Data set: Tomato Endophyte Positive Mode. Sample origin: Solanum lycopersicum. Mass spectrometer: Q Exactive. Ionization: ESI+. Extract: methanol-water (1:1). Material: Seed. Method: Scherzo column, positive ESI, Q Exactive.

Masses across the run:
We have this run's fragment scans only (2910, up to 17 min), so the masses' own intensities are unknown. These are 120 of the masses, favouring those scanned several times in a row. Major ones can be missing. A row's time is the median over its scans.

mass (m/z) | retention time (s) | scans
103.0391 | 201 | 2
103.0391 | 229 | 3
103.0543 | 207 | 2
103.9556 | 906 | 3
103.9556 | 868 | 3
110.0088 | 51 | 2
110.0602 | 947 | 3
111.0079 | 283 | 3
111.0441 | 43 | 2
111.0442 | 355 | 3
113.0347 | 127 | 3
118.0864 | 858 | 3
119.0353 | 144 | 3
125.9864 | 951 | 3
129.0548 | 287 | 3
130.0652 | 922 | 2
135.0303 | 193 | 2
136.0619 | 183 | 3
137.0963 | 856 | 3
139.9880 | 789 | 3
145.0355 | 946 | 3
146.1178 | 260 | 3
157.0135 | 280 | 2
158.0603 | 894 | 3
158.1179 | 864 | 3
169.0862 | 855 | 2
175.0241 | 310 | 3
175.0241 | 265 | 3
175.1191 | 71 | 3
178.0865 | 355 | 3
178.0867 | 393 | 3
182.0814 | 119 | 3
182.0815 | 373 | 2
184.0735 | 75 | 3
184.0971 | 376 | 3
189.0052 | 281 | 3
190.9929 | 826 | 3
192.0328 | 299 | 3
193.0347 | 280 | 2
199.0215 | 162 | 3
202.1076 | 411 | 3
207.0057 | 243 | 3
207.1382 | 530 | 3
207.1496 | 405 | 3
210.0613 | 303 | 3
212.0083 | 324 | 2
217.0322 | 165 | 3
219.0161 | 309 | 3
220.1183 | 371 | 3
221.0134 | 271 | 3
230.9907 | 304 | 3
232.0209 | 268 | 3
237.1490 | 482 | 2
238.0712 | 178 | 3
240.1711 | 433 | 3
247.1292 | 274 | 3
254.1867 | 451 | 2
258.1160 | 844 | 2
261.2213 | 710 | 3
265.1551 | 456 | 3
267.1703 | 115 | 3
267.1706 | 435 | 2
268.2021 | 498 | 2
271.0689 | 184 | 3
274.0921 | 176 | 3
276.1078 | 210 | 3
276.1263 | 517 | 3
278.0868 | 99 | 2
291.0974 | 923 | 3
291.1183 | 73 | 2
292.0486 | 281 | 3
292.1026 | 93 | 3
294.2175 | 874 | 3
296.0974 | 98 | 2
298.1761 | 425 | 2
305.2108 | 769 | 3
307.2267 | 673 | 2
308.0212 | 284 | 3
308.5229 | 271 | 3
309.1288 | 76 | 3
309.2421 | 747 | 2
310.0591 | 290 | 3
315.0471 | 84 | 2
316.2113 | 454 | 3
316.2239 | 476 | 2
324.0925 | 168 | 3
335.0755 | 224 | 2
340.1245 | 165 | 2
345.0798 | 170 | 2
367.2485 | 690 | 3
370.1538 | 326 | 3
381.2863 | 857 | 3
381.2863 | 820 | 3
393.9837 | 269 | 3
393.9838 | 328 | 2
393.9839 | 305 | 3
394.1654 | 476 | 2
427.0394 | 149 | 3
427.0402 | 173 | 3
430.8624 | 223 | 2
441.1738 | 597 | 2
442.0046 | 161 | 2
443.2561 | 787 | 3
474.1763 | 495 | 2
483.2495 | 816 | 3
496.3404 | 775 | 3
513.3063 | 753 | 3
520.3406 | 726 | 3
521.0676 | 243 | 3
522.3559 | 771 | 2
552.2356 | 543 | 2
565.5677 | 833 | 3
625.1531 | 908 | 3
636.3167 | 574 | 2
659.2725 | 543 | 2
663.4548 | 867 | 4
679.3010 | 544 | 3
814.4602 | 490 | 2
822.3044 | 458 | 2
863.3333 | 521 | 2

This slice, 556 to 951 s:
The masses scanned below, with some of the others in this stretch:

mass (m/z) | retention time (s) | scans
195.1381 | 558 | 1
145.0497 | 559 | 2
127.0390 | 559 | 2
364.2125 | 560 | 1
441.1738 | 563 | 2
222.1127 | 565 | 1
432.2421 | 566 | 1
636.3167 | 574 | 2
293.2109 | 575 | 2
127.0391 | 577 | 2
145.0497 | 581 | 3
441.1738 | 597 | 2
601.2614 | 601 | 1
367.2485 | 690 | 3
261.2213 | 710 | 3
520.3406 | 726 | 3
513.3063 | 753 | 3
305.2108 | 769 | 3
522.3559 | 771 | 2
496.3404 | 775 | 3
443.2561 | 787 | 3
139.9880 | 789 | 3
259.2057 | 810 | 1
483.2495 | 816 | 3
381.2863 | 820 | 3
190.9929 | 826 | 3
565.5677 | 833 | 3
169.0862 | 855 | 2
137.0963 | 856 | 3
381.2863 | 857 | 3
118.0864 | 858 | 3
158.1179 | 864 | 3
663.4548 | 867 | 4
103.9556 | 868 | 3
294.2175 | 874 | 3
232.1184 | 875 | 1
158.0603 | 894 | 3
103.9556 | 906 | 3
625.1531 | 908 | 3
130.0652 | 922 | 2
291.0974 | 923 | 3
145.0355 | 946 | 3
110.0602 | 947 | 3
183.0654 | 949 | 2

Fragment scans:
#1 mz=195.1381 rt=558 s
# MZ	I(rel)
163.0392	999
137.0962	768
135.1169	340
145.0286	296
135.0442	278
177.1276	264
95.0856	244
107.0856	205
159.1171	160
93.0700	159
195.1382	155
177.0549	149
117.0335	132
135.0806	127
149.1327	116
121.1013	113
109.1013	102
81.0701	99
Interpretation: The ion is C12H19O2+. Estimated probability 0.99.
Peak formulas, by exact mass:
  m/z 195.1382 C12H19O2+ (precursor)
  m/z 177.1276 C12H17O+ (H2O lost)
  m/z 159.1171 C12H15+ (2 H2O lost)
  m/z 149.1327 C11H17+ (CH2O2 lost)
  m/z 137.0962 C9H13O+ (C3H6O lost)
  m/z 135.1169 C10H15+ (C2H4O2 lost)
  m/z 135.0806 C9H11O+ (C3H8O lost)
  m/z 121.1013 C9H13+ (C3H6O2 lost)
  m/z 109.1013 C8H13+ (C4H6O2 lost)
  m/z 107.0856 C8H11+ (C4H8O2 lost)
  m/z 95.0856 C7H11+
  m/z 93.0700 C7H9+
  m/z 81.0701 C6H9+

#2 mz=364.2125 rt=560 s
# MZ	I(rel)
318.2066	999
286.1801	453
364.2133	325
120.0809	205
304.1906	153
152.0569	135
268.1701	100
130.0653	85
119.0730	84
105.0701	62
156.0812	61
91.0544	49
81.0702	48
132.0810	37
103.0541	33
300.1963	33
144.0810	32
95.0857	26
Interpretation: C20H30NO5+; most likely C20H29NO5 as [M+H]+. No structure assigned. Estimated probability 0.98. Class: Carboxylic acids and derivatives.
Peak formulas, by exact mass:
  m/z 364.2133 C20H30NO5+ (precursor)
  m/z 318.2066 C19H28NO3+ (CH2O2 lost)
  m/z 304.1906 C18H26NO3+ (C2H4O2 lost)
  m/z 286.1801 C18H24NO2+ (C2H6O3 lost)
  m/z 268.1701 C18H22NO+
  m/z 156.0812 C11H10N+
  m/z 130.0653 C9H8N+
  m/z 120.0809 C8H10N+
  m/z 105.0701 C8H9+
  m/z 91.0544 C7H7+
  m/z 81.0702 C6H9+

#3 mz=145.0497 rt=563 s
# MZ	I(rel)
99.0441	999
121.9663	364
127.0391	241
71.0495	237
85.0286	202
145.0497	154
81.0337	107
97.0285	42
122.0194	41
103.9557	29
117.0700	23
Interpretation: The ion is C6H9O4+. Estimated probability 1.00.
Peak formulas, by exact mass:
  m/z 145.0497 C6H9O4+ (precursor)
  m/z 127.0391 C6H7O3+ (H2O lost)
  m/z 99.0441 C5H7O2+ (CH2O2 lost)
  m/z 97.0285 C5H5O2+ (CH4O2 lost)
  m/z 85.0286 C4H5O2+ (C2H4O2 lost)
  m/z 81.0337 C5H5O+ (CH2O2 + H2O lost)
  m/z 71.0495 C4H7O+ (C2H2O3 lost)

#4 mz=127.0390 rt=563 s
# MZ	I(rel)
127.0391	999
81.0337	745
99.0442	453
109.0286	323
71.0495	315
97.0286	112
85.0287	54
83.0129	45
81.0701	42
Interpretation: The ion is C6H7O3+. Possibly formed in the source. Estimated probability 1.00.
Peak formulas, by exact mass:
  m/z 127.0391 C6H7O3+ (precursor)
  m/z 109.0286 C6H5O2+ (H2O lost)
  m/z 99.0442 C5H7O2+ (CO lost)
  m/z 97.0286 C5H5O2+ (CH2O lost)
  m/z 85.0287 C4H5O2+ (C2H2O lost)
  m/z 83.0129 C4H3O2+ (C2H4O lost)
  m/z 81.0337 C5H5O+ (CH2O2 lost)
  m/z 71.0495 C4H7O+ (C2O2 lost)

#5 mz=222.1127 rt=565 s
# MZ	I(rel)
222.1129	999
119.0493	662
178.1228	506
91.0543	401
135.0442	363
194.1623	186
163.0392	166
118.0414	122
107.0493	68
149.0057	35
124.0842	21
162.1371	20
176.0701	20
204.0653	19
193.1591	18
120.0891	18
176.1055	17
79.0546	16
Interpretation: The ion is C12H16NO3+. Estimated probability 1.00.
Peak formulas, by exact mass:
  m/z 222.1129 C12H16NO3+ (precursor)
  m/z 178.1228 C11H16NO+ (CO2 lost)
  m/z 163.0392 C9H7O3+ (C3H9N lost)
  m/z 135.0442 C8H7O2+ (C4H9NO lost)
  m/z 119.0493 C8H7O+
  m/z 118.0414 C8H6O+•
  m/z 107.0493 C7H7O+
  m/z 91.0543 C7H7+

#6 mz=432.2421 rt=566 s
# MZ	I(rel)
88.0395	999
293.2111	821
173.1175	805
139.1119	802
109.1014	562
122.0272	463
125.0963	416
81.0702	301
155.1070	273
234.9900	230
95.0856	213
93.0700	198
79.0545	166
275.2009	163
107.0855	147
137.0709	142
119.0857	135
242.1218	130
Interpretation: Tentative composition C21H38NO6S+. Estimated probability 0.74.
Peak formulas, by exact mass:
  m/z 293.2111 C18H29O3+
  m/z 275.2009 C18H27O2+
  m/z 242.1218 C12H20NO2S+
  m/z 173.1175 C9H17O3+
  m/z 155.1070 C9H15O2+
  m/z 139.1119 C9H15O+
  m/z 125.0963 C8H13O+
  m/z 122.0272 C3H8NO2S+
  m/z 119.0857 C9H11+
  m/z 109.1014 C8H13+
  m/z 107.0855 C8H11+
  m/z 95.0856 C7H11+
  m/z 93.0700 C7H9+
  m/z 88.0395 C3H6NO2+
  m/z 81.0702 C6H9+
  m/z 79.0545 C6H7+

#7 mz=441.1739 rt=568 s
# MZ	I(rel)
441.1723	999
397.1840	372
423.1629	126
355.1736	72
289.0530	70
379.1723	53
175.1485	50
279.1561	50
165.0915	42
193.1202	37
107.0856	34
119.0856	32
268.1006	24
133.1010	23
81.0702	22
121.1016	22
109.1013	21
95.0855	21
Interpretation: C19H30NaO10+; most likely C19H30O10 as [M+Na]+. No structure assigned. Estimated probability 0.94.
Possible structures for C19H30O10 [M+Na]+ (probability):
  CC(C)C1=CC(OC2OC(COC(=O)CC(=O)O)C(O)C(O)C2O)C(C)(O)CC1, p=0.12
  C=CC(C)(O)CCC=C(C)COC1OC(COC(=O)CC(=O)O)C(O)C(O)C1O (in silico), p=0.08
  not listed, p=0.80
Peak formulas, by exact mass:
  m/z 441.1723 C19H30NaO10+ (precursor)
  m/z 423.1629 C19H28NaO9+ (H2O lost)
  m/z 397.1840 C18H30NaO8+ (CO2 lost)
  m/z 379.1723 C18H28NaO7+ (CH2O3 lost)
  m/z 355.1736 C16H28NaO7+ (C3H2O3 lost)
  m/z 289.0530 C9H14NaO9+
  m/z 279.1561 C14H24NaO4+
  m/z 193.1202 C10H18NaO2+
  m/z 175.1485 C13H19+
  m/z 165.0915 C10H13O2+
  m/z 133.1010 C10H13+
  m/z 121.1016 C9H13+
  m/z 119.0856 C9H11+
  m/z 109.1013 C8H13+
  m/z 107.0856 C8H11+
  m/z 95.0855 C7H11+
  m/z 81.0702 C6H9+

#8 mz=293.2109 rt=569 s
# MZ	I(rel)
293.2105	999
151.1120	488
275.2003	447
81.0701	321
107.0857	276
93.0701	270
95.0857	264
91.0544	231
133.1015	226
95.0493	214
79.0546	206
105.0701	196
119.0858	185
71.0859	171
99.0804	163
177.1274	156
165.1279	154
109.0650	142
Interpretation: The ion is C18H29O3+. Estimated probability 1.00.
Peak formulas, by exact mass:
  m/z 293.2105 C18H29O3+ (precursor)
  m/z 275.2003 C18H27O2+ (H2O lost)
  m/z 177.1274 C12H17O+
  m/z 165.1279 C11H17O+
  m/z 151.1120 C10H15O+
  m/z 133.1015 C10H13+
  m/z 119.0858 C9H11+
  m/z 109.0650 C7H9O+
  m/z 107.0857 C8H11+
  m/z 105.0701 C8H9+
  m/z 99.0804 C6H11O+
  m/z 95.0857 C7H11+
  m/z 95.0493 C6H7O+
  m/z 93.0701 C7H9+
  m/z 91.0544 C7H7+
  m/z 81.0701 C6H9+
  m/z 79.0546 C6H7+
  m/z 71.0859 C5H11+

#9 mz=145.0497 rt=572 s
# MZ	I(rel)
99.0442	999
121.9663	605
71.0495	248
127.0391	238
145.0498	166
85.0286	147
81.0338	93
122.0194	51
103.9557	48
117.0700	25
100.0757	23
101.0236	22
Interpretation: The ion is C6H9O4+. Estimated probability 1.00.
Peak formulas, by exact mass:
  m/z 145.0498 C6H9O4+ (precursor)
  m/z 127.0391 C6H7O3+ (H2O lost)
  m/z 99.0442 C5H7O2+ (CH2O2 lost)
  m/z 85.0286 C4H5O2+ (C2H4O2 lost)
  m/z 81.0338 C5H5O+ (CH2O2 + H2O lost)
  m/z 71.0495 C4H7O+ (C2H2O3 lost)

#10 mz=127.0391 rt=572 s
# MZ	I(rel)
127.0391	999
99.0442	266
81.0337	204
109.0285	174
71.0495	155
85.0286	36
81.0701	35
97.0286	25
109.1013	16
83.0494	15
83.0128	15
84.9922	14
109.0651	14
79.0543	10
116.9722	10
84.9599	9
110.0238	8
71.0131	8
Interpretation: The ion is C6H7O3+. Estimated probability 1.00.
Peak formulas, by exact mass:
  m/z 127.0391 C6H7O3+ (precursor)
  m/z 109.0285 C6H5O2+ (H2O lost)
  m/z 99.0442 C5H7O2+ (CO lost)
  m/z 97.0286 C5H5O2+ (CH2O lost)
  m/z 85.0286 C4H5O2+ (C2H2O lost)
  m/z 84.9922 C3HO3+ (C3H6 lost)
  m/z 83.0494 C5H7O+ (CO2 lost)
  m/z 83.0128 C4H3O2+ (C2H4O lost)
  m/z 81.0337 C5H5O+ (CH2O2 lost)
  m/z 71.0495 C4H7O+ (C2O2 lost)

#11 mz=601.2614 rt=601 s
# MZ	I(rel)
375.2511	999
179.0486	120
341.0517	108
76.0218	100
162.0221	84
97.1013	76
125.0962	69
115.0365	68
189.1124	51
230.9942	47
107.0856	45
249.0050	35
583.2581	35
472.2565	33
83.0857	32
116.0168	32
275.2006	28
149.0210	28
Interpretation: Small ions: 125.0962 C8H13O+, 97.1013 C7H13+.

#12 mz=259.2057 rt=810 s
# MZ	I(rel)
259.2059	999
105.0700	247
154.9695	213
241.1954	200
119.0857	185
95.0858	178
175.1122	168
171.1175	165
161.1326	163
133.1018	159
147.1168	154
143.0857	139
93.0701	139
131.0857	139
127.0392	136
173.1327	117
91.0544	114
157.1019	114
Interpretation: Precursor loses H2O to 241.1954. Small ions: 173.1327 C13H17+, 171.1175 C13H15+, 161.1326 C12H17+, 157.1019 C12H13+, 147.1168 C11H15+, 143.0857 C11H11+, 133.1018 C10H13+, 131.0857 C10H11+, 119.0857 C9H11+, 105.0700 C8H9+, 95.0858 C7H11+, 93.0701 C7H9+, 91.0544 C7H7+. Possible markers: 91.0544 (benzyl or tropylium).

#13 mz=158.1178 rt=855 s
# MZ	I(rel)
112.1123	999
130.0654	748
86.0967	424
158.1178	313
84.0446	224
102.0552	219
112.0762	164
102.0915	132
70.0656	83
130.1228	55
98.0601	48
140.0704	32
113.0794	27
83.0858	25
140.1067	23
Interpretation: C8H16NO2+; most likely C8H15NO2 as [M+H]+. No structure assigned. Estimated probability 0.85.
Peak formulas, by exact mass:
  m/z 158.1178 C8H16NO2+ (precursor)
  m/z 130.1228 C7H16NO+ (CO lost)
  m/z 112.1123 C7H14N+ (CH2O2 lost)
  m/z 112.0762 C6H10NO+ (C2H6O lost)
  m/z 102.0915 C5H12NO+ (C3H4O lost)
  m/z 102.0552 C4H8NO2+ (C4H8 lost)
  m/z 98.0601 C5H8NO+ (C3H8O lost)
  m/z 86.0967 C5H12N+ (C3H4O2 lost)
  m/z 84.0446 C4H6NO+ (C4H10O lost)
  m/z 70.0656 C4H8N+ (C4H8O2 lost)

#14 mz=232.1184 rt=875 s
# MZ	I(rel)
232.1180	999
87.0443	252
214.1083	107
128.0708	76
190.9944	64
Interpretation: C10H18NO5+; most likely C10H17NO5 as [M+H]+. No structure assigned. Estimated probability 0.87.
Peak formulas, by exact mass:
  m/z 232.1180 C10H18NO5+ (precursor)
  m/z 214.1083 C10H16NO4+ (H2O lost)
  m/z 128.0708 C6H10NO2+
  m/z 87.0443 C4H7O2+

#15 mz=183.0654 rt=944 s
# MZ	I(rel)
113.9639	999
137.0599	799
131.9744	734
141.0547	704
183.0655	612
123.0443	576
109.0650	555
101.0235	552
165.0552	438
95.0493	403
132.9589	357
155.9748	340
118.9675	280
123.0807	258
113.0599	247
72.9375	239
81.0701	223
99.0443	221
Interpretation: The ion is C9H11O4+. Estimated probability 0.99.
Peak formulas, by exact mass:
  m/z 183.0655 C9H11O4+ (precursor)
  m/z 165.0552 C9H9O3+ (H2O lost)
  m/z 141.0547 C7H9O3+ (C2H2O lost)
  m/z 137.0599 C8H9O2+ (CH2O2 lost)
  m/z 123.0443 C7H7O2+ (C2H4O2 lost)
  m/z 113.0599 C6H9O2+ (C3H2O2 lost)
  m/z 109.0650 C7H9O+ (C2H2O3 lost)
  m/z 101.0235 C4H5O3+ (C5H6O lost)
  m/z 99.0443 C5H7O2+ (C4H4O2 lost)
  m/z 95.0493 C6H7O+ (C3H4O3 lost)
  m/z 81.0701 C6H9+

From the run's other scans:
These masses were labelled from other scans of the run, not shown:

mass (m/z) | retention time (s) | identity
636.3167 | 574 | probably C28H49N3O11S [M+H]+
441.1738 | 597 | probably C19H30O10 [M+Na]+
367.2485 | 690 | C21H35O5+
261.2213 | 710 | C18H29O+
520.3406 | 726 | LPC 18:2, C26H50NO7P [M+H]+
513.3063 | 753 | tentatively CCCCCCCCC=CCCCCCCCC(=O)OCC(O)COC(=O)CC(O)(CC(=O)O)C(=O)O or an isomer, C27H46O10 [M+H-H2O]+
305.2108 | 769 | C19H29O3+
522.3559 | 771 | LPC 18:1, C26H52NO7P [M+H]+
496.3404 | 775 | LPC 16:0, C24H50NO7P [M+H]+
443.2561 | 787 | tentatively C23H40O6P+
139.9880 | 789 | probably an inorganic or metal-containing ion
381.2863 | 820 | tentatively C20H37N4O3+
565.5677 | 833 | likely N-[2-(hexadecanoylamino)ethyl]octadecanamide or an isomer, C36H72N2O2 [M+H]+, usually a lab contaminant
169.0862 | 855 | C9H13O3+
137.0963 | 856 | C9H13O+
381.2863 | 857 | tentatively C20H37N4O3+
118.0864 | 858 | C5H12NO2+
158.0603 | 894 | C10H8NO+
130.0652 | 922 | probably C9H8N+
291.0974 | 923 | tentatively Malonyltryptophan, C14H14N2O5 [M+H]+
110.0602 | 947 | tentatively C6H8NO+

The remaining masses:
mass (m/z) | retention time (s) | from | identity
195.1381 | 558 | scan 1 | C12H19O2+
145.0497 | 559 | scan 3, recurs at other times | C6H9O4+ (perhaps background, or a peak's tail)
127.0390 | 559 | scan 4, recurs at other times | C6H7O3+ (perhaps background, or a peak's tail)
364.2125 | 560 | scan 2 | probably C20H29NO5 [M+H]+
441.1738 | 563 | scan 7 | probably C19H30O10 [M+Na]+
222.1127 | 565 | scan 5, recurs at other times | C12H16NO3+ (perhaps background, or a peak's tail)
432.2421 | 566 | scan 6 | tentatively C21H38NO6S+
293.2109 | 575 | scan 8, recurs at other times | C18H29O3+ (perhaps background, or a peak's tail)
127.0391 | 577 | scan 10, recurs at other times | C6H7O3+ (perhaps background, or a peak's tail)
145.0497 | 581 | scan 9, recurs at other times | C6H9O4+ (perhaps background, or a peak's tail)
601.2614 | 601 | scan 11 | unassigned
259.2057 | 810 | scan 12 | unassigned
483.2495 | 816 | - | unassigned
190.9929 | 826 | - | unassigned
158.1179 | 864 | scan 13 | probably C8H15NO2 [M+H]+
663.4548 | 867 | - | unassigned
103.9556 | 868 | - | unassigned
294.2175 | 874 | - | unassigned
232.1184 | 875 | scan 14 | probably C10H17NO5 [M+H]+
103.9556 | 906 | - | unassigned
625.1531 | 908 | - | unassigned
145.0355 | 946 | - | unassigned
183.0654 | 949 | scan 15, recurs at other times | C9H11O4+ (perhaps background, or a peak's tail)